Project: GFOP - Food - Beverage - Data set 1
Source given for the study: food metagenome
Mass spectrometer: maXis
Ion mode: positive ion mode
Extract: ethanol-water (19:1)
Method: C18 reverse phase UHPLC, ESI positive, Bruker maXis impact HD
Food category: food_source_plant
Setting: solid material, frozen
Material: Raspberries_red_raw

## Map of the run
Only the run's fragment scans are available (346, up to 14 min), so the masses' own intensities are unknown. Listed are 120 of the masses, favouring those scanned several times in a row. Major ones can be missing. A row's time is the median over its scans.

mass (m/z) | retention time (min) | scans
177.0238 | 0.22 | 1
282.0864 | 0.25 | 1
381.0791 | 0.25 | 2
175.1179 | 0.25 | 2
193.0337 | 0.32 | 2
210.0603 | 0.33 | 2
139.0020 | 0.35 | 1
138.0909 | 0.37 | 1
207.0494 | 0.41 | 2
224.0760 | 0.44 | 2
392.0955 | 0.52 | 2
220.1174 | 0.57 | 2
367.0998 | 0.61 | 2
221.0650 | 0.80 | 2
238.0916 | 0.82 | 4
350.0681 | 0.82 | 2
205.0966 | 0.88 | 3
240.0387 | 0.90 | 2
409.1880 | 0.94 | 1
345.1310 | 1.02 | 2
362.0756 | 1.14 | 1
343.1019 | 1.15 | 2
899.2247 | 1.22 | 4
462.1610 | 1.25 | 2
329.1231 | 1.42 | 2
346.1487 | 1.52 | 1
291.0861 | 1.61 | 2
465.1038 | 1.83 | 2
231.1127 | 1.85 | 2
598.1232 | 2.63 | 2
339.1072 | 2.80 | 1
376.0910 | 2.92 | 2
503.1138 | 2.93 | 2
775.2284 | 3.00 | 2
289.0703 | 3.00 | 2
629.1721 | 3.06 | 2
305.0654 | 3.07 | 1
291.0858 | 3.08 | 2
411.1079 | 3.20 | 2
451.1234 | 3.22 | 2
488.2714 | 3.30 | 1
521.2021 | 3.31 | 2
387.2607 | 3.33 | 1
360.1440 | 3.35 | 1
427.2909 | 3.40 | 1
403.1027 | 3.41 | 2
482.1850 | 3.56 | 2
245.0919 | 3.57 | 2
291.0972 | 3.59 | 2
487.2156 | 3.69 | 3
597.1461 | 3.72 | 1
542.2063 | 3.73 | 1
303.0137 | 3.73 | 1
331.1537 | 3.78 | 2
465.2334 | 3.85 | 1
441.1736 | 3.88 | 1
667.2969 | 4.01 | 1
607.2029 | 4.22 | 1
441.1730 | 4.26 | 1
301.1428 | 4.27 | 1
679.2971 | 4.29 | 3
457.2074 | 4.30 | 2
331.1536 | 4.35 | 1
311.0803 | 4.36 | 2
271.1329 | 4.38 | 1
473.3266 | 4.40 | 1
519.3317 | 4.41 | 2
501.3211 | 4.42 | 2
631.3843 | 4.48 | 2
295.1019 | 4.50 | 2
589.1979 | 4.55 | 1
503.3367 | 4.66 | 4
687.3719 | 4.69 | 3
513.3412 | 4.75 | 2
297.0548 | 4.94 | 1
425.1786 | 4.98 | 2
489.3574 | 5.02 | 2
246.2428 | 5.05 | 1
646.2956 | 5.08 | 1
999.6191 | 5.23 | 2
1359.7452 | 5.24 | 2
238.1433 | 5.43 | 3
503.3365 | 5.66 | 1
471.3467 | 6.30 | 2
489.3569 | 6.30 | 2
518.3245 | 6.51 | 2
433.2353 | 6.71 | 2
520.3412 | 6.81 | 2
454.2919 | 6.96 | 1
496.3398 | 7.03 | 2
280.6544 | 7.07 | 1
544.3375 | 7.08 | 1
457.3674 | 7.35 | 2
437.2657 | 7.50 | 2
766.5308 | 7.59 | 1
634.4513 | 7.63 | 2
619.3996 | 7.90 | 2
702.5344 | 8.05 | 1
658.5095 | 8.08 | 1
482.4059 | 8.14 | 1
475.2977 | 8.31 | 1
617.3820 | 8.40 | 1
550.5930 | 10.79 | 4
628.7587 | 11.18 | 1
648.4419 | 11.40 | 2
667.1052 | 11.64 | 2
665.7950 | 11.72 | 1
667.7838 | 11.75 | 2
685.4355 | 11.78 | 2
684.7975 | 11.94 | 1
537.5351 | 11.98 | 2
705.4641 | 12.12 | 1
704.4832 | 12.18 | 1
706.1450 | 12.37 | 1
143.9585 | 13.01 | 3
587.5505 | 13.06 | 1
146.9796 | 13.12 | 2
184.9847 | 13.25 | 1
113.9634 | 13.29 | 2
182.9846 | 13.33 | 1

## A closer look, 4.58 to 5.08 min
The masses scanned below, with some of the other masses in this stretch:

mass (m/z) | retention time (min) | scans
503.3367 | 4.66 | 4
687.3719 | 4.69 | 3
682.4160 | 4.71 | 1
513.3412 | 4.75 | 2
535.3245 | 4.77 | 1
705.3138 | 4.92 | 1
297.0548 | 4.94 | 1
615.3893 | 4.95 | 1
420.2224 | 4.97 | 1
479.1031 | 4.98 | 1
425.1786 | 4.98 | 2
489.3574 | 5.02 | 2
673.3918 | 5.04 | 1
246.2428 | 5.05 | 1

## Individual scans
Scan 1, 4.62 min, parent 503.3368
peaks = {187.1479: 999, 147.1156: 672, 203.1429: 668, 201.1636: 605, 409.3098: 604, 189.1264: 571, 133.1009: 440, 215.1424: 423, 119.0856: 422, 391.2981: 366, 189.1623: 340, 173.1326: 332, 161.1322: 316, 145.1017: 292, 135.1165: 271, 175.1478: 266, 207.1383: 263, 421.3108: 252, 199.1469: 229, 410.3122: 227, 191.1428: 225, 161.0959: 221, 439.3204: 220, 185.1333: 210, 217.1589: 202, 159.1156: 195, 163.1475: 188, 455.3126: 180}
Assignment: The ion is C30H47O6+. Estimated probability 1.00.
Peaks: 455.3126 = C29H43O4+ loss of CH4O2; 439.3204 = C29H43O3+ loss of CH2O2 + H2O; 421.3108 = C29H41O2+; 409.3098 = C28H41O2+ loss of C2H6O4; 391.2981 = C28H39O+; 217.1589 = C15H21O+; 215.1424 = C15H19O+; 207.1383 = C13H19O2+; 203.1429 = C14H19O+; 201.1636 = C15H21+; 199.1469 = C15H19+; 191.1428 = C13H19O+; 189.1623 = C14H21+; 189.1264 = C13H17O+; 187.1479 = C14H19+; 185.1333 = C14H17+; 175.1478 = C13H19+; 173.1326 = C13H17+; 163.1475 = C12H19+; 161.1322 = C12H17+; 161.0959 = C11H13O+; 159.1156 = C12H15+; 147.1156 = C11H15+; 145.1017 = C11H13+; 135.1165 = C10H15+; 133.1009 = C10H13+; 119.0856 = C9H11+

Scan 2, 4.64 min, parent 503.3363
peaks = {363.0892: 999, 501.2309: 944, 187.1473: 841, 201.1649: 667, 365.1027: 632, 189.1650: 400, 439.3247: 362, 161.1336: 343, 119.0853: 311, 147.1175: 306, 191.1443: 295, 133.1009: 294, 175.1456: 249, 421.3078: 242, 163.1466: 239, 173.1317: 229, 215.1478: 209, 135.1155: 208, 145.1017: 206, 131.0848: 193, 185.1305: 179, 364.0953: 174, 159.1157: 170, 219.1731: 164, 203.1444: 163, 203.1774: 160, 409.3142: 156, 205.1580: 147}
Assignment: The ion is C30H47O6+. Estimated probability 1.00.
Peaks: 421.3078 = C29H41O2+; 219.1731 = C15H23O+; 205.1580 = C14H21O+; 203.1774 = C15H23+; 201.1649 = C15H21+; 191.1443 = C13H19O+; 189.1650 = C14H21+; 187.1473 = C14H19+; 185.1305 = C14H17+; 173.1317 = C13H17+; 163.1466 = C12H19+; 159.1157 = C12H15+; 147.1175 = C11H15+; 145.1017 = C11H13+; 135.1155 = C10H15+; 133.1009 = C10H13+; 131.0848 = C10H11+; 119.0853 = C9H11+

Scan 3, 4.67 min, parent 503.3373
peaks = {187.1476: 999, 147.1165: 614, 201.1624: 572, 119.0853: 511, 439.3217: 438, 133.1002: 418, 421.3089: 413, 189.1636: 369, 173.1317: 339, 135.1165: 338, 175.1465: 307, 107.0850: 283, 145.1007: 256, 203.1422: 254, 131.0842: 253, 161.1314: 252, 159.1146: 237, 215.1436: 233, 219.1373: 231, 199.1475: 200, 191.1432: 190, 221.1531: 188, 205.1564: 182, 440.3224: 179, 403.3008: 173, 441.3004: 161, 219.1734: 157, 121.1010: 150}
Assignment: Likely formula C30H46O6 ([M+H]+, ion C30H47O6+). Estimated probability 0.91.
Peaks: 441.3004 = C28H41O4+ loss of C2H6O2; 439.3217 = C29H43O3+ loss of CH2O2 + H2O; 421.3089 = C29H41O2+; 221.1531 = C14H21O2+; 219.1734 = C15H23O+; 219.1373 = C14H19O2+; 215.1436 = C15H19O+; 205.1564 = C14H21O+; 203.1422 = C14H19O+; 201.1624 = C15H21+; 199.1475 = C15H19+; 191.1432 = C13H19O+; 189.1636 = C14H21+; 187.1476 = C14H19+; 175.1465 = C13H19+; 173.1317 = C13H17+; 161.1314 = C12H17+; 147.1165 = C11H15+; 145.1007 = C11H13+; 135.1165 = C10H15+; 133.1002 = C10H13+; 131.0842 = C10H11+; 121.1010 = C9H13+; 119.0853 = C9H11+; 107.0850 = C8H11+

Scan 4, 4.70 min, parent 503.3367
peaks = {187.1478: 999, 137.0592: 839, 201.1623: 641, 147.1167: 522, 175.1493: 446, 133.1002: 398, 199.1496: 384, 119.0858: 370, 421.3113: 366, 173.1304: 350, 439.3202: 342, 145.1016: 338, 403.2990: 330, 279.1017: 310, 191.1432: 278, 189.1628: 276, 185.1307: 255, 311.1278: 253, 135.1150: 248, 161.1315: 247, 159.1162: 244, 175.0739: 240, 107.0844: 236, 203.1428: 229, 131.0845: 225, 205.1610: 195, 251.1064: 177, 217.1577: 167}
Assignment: Likely formula C30H46O6 ([M+H]+, ion C30H47O6+). Estimated probability 0.91.
Peaks: 439.3202 = C29H43O3+ loss of CH2O2 + H2O; 421.3113 = C29H41O2+; 403.2990 = C29H39O+; 251.1064 = C17H15O2+; 217.1577 = C15H21O+; 203.1428 = C14H19O+; 201.1623 = C15H21+; 191.1432 = C13H19O+; 189.1628 = C14H21+; 187.1478 = C14H19+; 185.1307 = C14H17+; 175.1493 = C13H19+; 175.0739 = C11H11O2+; 161.1315 = C12H17+; 159.1162 = C12H15+; 147.1167 = C11H15+; 145.1016 = C11H13+; 137.0592 = C8H9O2+; 133.1002 = C10H13+; 131.0845 = C10H11+; 119.0858 = C9H11+; 107.0844 = C8H11+

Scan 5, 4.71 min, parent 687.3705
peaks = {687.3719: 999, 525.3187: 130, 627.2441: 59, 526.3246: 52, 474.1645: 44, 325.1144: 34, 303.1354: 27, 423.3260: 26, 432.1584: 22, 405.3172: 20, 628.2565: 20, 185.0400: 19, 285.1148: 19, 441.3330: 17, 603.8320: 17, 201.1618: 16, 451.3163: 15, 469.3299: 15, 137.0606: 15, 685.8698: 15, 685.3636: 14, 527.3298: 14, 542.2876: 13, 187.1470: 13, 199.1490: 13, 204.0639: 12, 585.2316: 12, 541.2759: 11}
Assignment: Tentative composition C36H56NaO11+. Estimated probability 0.86.
Peaks: 687.3719 = precursor; 541.2759 = C29H42NaO8+ loss of C7H14O3; 325.1144 = C12H21O10+; 285.1148 = C10H21O9+; 199.1490 = C15H19+; 187.1470 = C14H19+; 185.0400 = C6H10NaO5+; 137.0606 = C8H9O2+
Structure candidates for C36H56O11 [M+Na]+, most likely first: Ilexsaponin A1, CC1CCC2(C(=O)OC3OC(CO)C(O)C(O)C3O)CCC3(C)C(=CCC4C5(C)CCC(O)C(C)(C(=O)O)C5CCC43C)C2C1(C)O 0.16; Ilexhainanoside D, CC1(C)CCC2(C(=O)OC3OC(CO)C(O)C(O)C3O)CCC3(C)C(=CCC4C5(C)CCC(O)C(C)(C(=O)O)C5CCC43C)C2C1O 0.04; something else 0.80

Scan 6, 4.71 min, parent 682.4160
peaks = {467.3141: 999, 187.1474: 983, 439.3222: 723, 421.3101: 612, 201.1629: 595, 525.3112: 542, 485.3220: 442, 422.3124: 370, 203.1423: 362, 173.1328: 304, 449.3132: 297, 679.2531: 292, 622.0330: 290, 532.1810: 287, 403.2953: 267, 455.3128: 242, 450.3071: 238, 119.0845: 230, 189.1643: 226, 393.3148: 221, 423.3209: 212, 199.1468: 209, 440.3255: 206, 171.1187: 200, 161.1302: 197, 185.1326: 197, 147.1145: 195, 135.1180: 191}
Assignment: The ion is C36H60NO11+. Estimated probability 0.98.
Peaks: 485.3220 = C30H45O5+ loss of C6H15NO6; 455.3128 = C29H43O4+; 450.3071 = C22H44NO8+; 423.3209 = C29H43O2+; 422.3124 = C21H44NO7+; 393.3148 = C28H41O+; 203.1423 = C14H19O+; 201.1629 = C15H21+; 199.1468 = C15H19+; 189.1643 = C14H21+; 187.1474 = C14H19+; 185.1326 = C14H17+; 173.1328 = C13H17+; 119.0845 = C9H11+

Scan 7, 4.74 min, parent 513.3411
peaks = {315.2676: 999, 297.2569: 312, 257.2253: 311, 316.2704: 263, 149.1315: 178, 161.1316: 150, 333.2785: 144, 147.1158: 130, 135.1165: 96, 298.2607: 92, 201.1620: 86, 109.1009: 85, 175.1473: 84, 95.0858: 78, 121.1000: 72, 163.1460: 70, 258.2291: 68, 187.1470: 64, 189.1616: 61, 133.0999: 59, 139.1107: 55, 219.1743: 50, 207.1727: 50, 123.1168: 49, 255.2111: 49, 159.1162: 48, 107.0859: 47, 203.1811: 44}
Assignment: Likely formula C28H48O8 ([M+H]+, ion C28H49O8+). Estimated probability 0.95.
Peaks: 333.2785 = C22H37O2+ loss of C6H12O6; 315.2676 = C22H35O+ loss of C6H14O7; 257.2253 = C19H29+; 255.2111 = C19H27+; 219.1743 = C15H23O+; 207.1727 = C14H23O+; 201.1620 = C15H21+; 189.1616 = C14H21+; 187.1470 = C14H19+; 175.1473 = C13H19+; 161.1316 = C12H17+; 159.1162 = C12H15+; 149.1315 = C11H17+; 147.1158 = C11H15+; 139.1107 = C9H15O+; 135.1165 = C10H15+; 133.0999 = C10H13+; 123.1168 = C9H15+; 121.1000 = C9H13+; 109.1009 = C8H13+; 107.0859 = C8H11+; 95.0858 = C7H11+
Structure candidates for C28H48O8 [M+H]+, most likely first: CC1(COC2OC(CO)C(O)C(O)C2O)C(O)CCC2(C)C1CCC1(C)C2CCC2C(O)CCC21C 0.36; something else 0.64

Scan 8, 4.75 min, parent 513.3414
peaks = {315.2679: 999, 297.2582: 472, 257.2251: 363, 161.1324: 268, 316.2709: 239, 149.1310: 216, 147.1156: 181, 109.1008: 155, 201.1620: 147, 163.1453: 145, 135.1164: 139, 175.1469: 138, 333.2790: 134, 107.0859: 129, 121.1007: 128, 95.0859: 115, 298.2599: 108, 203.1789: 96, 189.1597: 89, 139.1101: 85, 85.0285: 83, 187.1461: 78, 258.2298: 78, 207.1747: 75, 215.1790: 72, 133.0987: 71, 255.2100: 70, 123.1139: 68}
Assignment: Likely formula C28H48O8 ([M+H]+, ion C28H49O8+). Estimated probability 0.95.
Peaks: 333.2790 = C22H37O2+ loss of C6H12O6; 315.2679 = C22H35O+ loss of C6H14O7; 257.2251 = C19H29+; 255.2100 = C19H27+; 215.1790 = C16H23+; 207.1747 = C14H23O+; 203.1789 = C15H23+; 201.1620 = C15H21+; 187.1461 = C14H19+; 175.1469 = C13H19+; 161.1324 = C12H17+; 149.1310 = C11H17+; 147.1156 = C11H15+; 139.1101 = C9H15O+; 135.1164 = C10H15+; 121.1007 = C9H13+; 109.1008 = C8H13+; 107.0859 = C8H11+; 95.0859 = C7H11+; 85.0285 = C4H5O2+
Structure candidates for C28H48O8 [M+H]+, most likely first: CC1(COC2OC(CO)C(O)C(O)C2O)C(O)CCC2(C)C1CCC1(C)C2CCC2C(O)CCC21C 0.36; something else 0.64

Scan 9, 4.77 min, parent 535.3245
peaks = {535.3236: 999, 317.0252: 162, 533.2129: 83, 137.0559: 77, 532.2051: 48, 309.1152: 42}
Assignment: Elutes with scan 7, and together they fit one molecule, C28H48O8, as [M+H]+ there and [M+Na]+ here. The ion is then C28H48NaO8+.

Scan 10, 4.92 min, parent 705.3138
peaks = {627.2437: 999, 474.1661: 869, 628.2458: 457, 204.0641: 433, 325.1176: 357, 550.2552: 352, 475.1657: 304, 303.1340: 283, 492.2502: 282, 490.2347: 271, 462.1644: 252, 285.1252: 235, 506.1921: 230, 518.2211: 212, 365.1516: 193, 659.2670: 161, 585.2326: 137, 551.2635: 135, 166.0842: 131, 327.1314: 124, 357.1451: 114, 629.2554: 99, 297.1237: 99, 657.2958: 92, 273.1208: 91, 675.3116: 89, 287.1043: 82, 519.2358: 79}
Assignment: Likely formula C37H44N4O10 ([M+H]+, ion C37H45N4O10+). Estimated probability 0.83.
Peaks: 659.2670 = C35H39N4O9+ loss of C2H6O; 657.2958 = C36H41N4O8+ loss of CH4O2; 629.2554 = C34H37N4O8+ loss of C3H8O2; 627.2437 = C34H35N4O8+; 585.2326 = C32H33N4O7+ loss of C5H12O3; 506.1921 = C27H28N3O7+ loss of C10H17NO3; 475.1657 = C23H27N2O9+; 474.1661 = C26H24N3O6+; 462.1644 = C25H24N3O6+; 325.1176 = C18H17N2O4+; 303.1340 = C16H19N2O4+; 297.1237 = C17H17N2O3+; 204.0641 = C11H10NO3+
Structure candidates for C37H44N4O10 [M+H]+, most likely first: COC(=O)C1C(=O)c2c([nH]c(Cc3[nH]c(C=O)c(C)c3CCO)c2C)C1c1[nH]c(CC2NC(=O)C(CCOC(C)=O)=C2C)c(C)c1CCC(=O)O (in silico) 0.11; something else 0.89

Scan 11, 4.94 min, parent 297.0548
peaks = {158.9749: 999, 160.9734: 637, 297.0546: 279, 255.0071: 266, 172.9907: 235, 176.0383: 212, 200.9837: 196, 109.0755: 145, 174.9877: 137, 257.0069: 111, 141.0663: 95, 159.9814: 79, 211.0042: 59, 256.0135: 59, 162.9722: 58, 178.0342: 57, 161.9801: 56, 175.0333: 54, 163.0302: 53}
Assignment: C14H14Cl2N2O, seen as [M+H]+; assigned to imazalil, C=CCOC(Cn1ccnc1)c1ccc(Cl)cc1Cl. Estimated probability 0.99.
Peaks: 297.0546 = precursor; 255.0071 = C11H9Cl2N2O+ loss of C3H6; 172.9907 = C8H7Cl2+ loss of C6H8N2O; 162.9722 = C6H5Cl2O+ loss of C8H10N2; 158.9749 = C7H5Cl2+ loss of C7H10N2O; 109.0755 = C6H9N2+ loss of C8H6Cl2O
Structure candidates for C14H14Cl2N2O [M+H]+, most likely first: imazalil, C=CCOC(Cn1ccnc1)c1ccc(Cl)cc1Cl 0.99; something else 0.01

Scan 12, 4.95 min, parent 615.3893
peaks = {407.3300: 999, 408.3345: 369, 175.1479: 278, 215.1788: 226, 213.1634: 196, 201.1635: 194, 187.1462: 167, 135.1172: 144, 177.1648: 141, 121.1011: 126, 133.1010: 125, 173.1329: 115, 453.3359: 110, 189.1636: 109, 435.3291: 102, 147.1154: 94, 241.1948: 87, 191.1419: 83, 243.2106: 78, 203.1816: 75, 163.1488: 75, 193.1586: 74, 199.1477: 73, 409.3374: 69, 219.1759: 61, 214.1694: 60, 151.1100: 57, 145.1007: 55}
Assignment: The ion is C36H55O8+. Estimated probability 0.96. Class: Prenol lipids.
Peaks: 453.3359 = C30H45O3+ loss of C6H10O5; 435.3291 = C23H47O7+ loss of C13H8O; 407.3300 = C29H43O+; 243.2106 = C18H27+; 241.1948 = C18H25+; 215.1788 = C16H23+; 213.1634 = C16H21+; 201.1635 = C15H21+; 199.1477 = C15H19+; 193.1586 = C13H21O+; 191.1419 = C13H19O+; 189.1636 = C14H21+; 187.1462 = C14H19+; 177.1648 = C13H21+; 175.1479 = C13H19+; 173.1329 = C13H17+; 163.1488 = C12H19+; 151.1100 = C10H15O+; 147.1154 = C11H15+; 145.1007 = C11H13+; 135.1172 = C10H15+; 133.1010 = C10H13+; 121.1011 = C9H13+

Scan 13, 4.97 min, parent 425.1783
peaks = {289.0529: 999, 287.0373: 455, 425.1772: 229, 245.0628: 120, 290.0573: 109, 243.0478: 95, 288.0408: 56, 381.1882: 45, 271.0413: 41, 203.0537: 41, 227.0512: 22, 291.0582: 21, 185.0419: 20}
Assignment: Likely formula C19H30O9 ([M+Na]+, ion C19H30NaO9+). Estimated probability 0.96.
Peaks: 425.1772 = precursor; 381.1882 = C18H30NaO7+ loss of CO2; 271.0413 = C9H12NaO8+ loss of C10H18O
Structure candidates for C19H30O9 [M+Na]+, most likely first: C=CC(C)(CCC=C(C)C)OC1OC(COC(=O)CC(=O)O)C(O)C(O)C1O 0.49; CC(C)=CCCC(C)=CCOC1OC(COC(=O)CC(=O)O)C(O)C(O)C1O 0.18; something else 0.33

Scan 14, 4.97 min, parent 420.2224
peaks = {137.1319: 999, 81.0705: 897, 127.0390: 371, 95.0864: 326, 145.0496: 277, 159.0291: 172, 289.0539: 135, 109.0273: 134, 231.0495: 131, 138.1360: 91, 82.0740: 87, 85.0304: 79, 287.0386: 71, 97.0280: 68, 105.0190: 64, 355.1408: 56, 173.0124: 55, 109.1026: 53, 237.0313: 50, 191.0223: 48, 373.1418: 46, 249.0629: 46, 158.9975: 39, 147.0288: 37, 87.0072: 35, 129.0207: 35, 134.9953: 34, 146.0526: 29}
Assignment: Elutes with scan 13, and the two masses fit one molecule, C19H30O9, as [M+Na]+ there and [M+NH4]+ here. So this ion is probably C19H34NO9+.
Peaks: 231.0495 = C9H11O7+ loss of C10H23NO2; 159.0291 = C6H7O5+; 145.0496 = C6H9O4+; 137.1319 = C10H17+; 127.0390 = C6H7O3+; 109.0273 = C6H5O2+; 105.0190 = C3H5O4+; 97.0280 = C5H5O2+; 95.0864 = C7H11+; 81.0705 = C6H9+
Structure candidates for C19H30O9 [M+NH4]+, most likely first: C=CC(C)(CCC=C(C)C)OC1OC(COC(=O)CC(=O)O)C(O)C(O)C1O 0.44; CC(C)=CCCC(C)=CCOC1OC(COC(=O)CC(=O)O)C(O)C(O)C1O 0.33; something else 0.23

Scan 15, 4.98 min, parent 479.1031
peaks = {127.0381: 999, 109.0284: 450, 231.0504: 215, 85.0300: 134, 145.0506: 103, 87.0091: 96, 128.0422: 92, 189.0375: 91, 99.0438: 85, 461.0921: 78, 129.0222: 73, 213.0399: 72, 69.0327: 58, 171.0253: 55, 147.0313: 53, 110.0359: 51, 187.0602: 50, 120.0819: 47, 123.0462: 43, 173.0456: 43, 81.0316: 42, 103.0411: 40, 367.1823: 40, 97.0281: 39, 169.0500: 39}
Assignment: Likely formula C18H22O15 ([M+H]+, ion C18H23O15+). Estimated probability 0.73.
Peaks: 461.0921 = C18H21O14+ loss of H2O; 231.0504 = C9H11O7+; 213.0399 = C9H9O6+; 189.0375 = C7H9O6+; 187.0602 = C8H11O5+; 145.0506 = C6H9O4+; 127.0381 = C6H7O3+; 109.0284 = C6H5O2+; 99.0438 = C5H7O2+; 69.0327 = C4H5O+

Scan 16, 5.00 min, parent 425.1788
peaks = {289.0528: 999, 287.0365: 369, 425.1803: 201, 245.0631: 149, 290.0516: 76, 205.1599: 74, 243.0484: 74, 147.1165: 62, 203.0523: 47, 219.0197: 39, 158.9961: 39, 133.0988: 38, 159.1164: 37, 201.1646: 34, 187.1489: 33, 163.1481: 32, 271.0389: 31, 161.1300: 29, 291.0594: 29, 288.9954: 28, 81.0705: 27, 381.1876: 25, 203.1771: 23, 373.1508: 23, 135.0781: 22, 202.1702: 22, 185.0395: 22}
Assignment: Likely formula C19H30O9 ([M+Na]+, ion C19H30NaO9+). Estimated probability 0.94.
Peaks: 425.1803 = precursor; 205.1599 = C14H21O+; 203.0523 = C6H12NaO6+; 147.1165 = C11H15+
Structure candidates for C19H30O9 [M+Na]+, most likely first: C=CC(C)(CCC=C(C)C)OC1OC(COC(=O)CC(=O)O)C(O)C(O)C1O 0.49; CC(C)=CCCC(C)=CCOC1OC(COC(=O)CC(=O)O)C(O)C(O)C1O 0.18; something else 0.33

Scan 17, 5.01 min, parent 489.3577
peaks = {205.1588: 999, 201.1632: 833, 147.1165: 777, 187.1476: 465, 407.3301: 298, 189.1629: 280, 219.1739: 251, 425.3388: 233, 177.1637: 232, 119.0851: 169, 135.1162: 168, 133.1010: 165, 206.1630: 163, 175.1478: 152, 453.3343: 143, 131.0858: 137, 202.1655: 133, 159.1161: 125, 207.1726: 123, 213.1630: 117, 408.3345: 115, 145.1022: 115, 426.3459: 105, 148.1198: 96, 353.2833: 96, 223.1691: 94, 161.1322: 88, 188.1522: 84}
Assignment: [M+H]+, C30H48O5, C1CC2C(C)(C)C(O)C(O)CC2(C)C2CC=C3C4C(C(=O)O)(CCC(C)C4(C)O)CCC3(C)C12C, euscaphic acid [level 2].
Peaks: 425.3388 = C29H45O2+ loss of CH2O2 + H2O; 407.3301 = C29H43O+; 219.1739 = C15H23O+; 213.1630 = C16H21+; 207.1726 = C14H23O+; 205.1588 = C14H21O+; 201.1632 = C15H21+; 189.1629 = C14H21+; 187.1476 = C14H19+; 177.1637 = C13H21+; 175.1478 = C13H19+; 161.1322 = C12H17+; 159.1161 = C12H15+; 147.1165 = C11H15+; 145.1022 = C11H13+; 135.1162 = C10H15+; 133.1010 = C10H13+; 131.0858 = C10H11+; 119.0851 = C9H11+

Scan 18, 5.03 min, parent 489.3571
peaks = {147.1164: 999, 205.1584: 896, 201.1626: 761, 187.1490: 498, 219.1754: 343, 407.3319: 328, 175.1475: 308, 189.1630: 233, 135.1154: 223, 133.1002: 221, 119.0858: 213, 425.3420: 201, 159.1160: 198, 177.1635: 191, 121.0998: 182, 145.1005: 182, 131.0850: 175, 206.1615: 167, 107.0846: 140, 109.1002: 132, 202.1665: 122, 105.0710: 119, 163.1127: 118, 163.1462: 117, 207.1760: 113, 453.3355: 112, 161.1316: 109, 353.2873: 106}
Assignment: Formula C30H48O5, ion [M+H]+. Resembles euscaphic acid (CC1CCC2(C(=O)O)CCC3(C)C(=CCC4C5(C)CC(O)C(O)C(C)(C)C5CCC43C)C2C1(C)O) but not peak for peak; possibly an isomer. Could also be arjunic acid (CC1(C)CCC2(C(=O)O)CCC3(C)C(=CCC4C5(C)CC(O)C(O)C(C)(C)C5CCC43C)C2C1O).
Peaks: 425.3420 = C29H45O2+ loss of CH2O2 + H2O; 407.3319 = C29H43O+; 219.1754 = C15H23O+; 205.1584 = C14H21O+; 201.1626 = C15H21+; 189.1630 = C14H21+; 187.1490 = C14H19+; 177.1635 = C13H21+; 175.1475 = C13H19+; 163.1127 = C11H15O+; 161.1316 = C12H17+; 159.1160 = C12H15+; 147.1164 = C11H15+; 145.1005 = C11H13+; 135.1154 = C10H15+; 133.1002 = C10H13+; 131.0850 = C10H11+; 121.0998 = C9H13+; 119.0858 = C9H11+; 109.1002 = C8H13+; 107.0846 = C8H11+; 105.0710 = C8H9+

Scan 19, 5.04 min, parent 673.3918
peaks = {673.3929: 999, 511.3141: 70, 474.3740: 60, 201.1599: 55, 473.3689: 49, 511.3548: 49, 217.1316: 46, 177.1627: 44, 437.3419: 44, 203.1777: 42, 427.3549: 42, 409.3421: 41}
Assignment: Likely formula C36H58O10 ([M+Na]+, ion C36H58NaO10+). A better scan would help confirm this. Estimated probability 0.88.
Peaks: 673.3929 = precursor; 437.3419 = C30H45O2+; 177.1627 = C13H21+
Structure candidates for C36H58O10 [M+Na]+, most likely first: Pedunculoside, CC1CCC2(C(=O)OC3OC(CO)C(O)C(O)C3O)CCC3(C)C(=CCC4C5(C)CCC(O)C(C)(CO)C5CCC43C)C2C1(C)O 0.06; CC1C(CO)CCC2(C(=O)OC3OC(CO)C(O)C(O)C3O)CCC3(C)C(=CCC4C5(C)CC(O)C(O)C(C)(C)C5CCC43C)C12 0.03; Rosamultin, CC1CCC2(C(=O)OC3OC(CO)C(O)C(O)C3O)CCC3(C)C(=CCC4C5(C)CC(O)C(O)C(C)(C)C5CCC43C)C2C1(C)O 0.03; something else 0.88

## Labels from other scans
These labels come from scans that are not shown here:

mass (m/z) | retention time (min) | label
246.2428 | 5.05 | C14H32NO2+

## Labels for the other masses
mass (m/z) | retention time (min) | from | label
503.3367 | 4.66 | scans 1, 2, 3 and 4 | probably C30H46O6 [M+H]+
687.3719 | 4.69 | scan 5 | tentatively C36H56NaO11+
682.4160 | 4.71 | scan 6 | C36H60NO11+
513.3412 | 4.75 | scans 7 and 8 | probably C28H48O8 [M+H]+
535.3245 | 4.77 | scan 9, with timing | probably [M+Na]+ of the molecule that gives 513.3412 (C28H48O8)
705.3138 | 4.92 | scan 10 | probably C37H44N4O10 [M+H]+
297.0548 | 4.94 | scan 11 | imazalil, C14H14Cl2N2O [M+H]+
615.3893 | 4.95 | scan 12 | C36H55O8+
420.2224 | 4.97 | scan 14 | probably C19H30O9 [M+NH4]+
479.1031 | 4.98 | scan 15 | probably C18H22O15 [M+H]+
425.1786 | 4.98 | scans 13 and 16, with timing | probably [M+Na]+ of the molecule that gives 420.2224 (C19H30O9)
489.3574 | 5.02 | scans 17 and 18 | putatively euscaphic acid, C30H48O5 [M+H]+
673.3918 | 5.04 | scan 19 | probably C36H58O10 [M+Na]+

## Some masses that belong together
- At 4.75 min, 2 masses probably come from one molecule, C28H48O8: 513.3412 [M+H]+ and 535.3245 [M+Na]+.
- At 4.97 min, 2 masses probably come from one molecule, C19H30O9: 420.2224 [M+NH4]+ and 425.1786 [M+Na]+.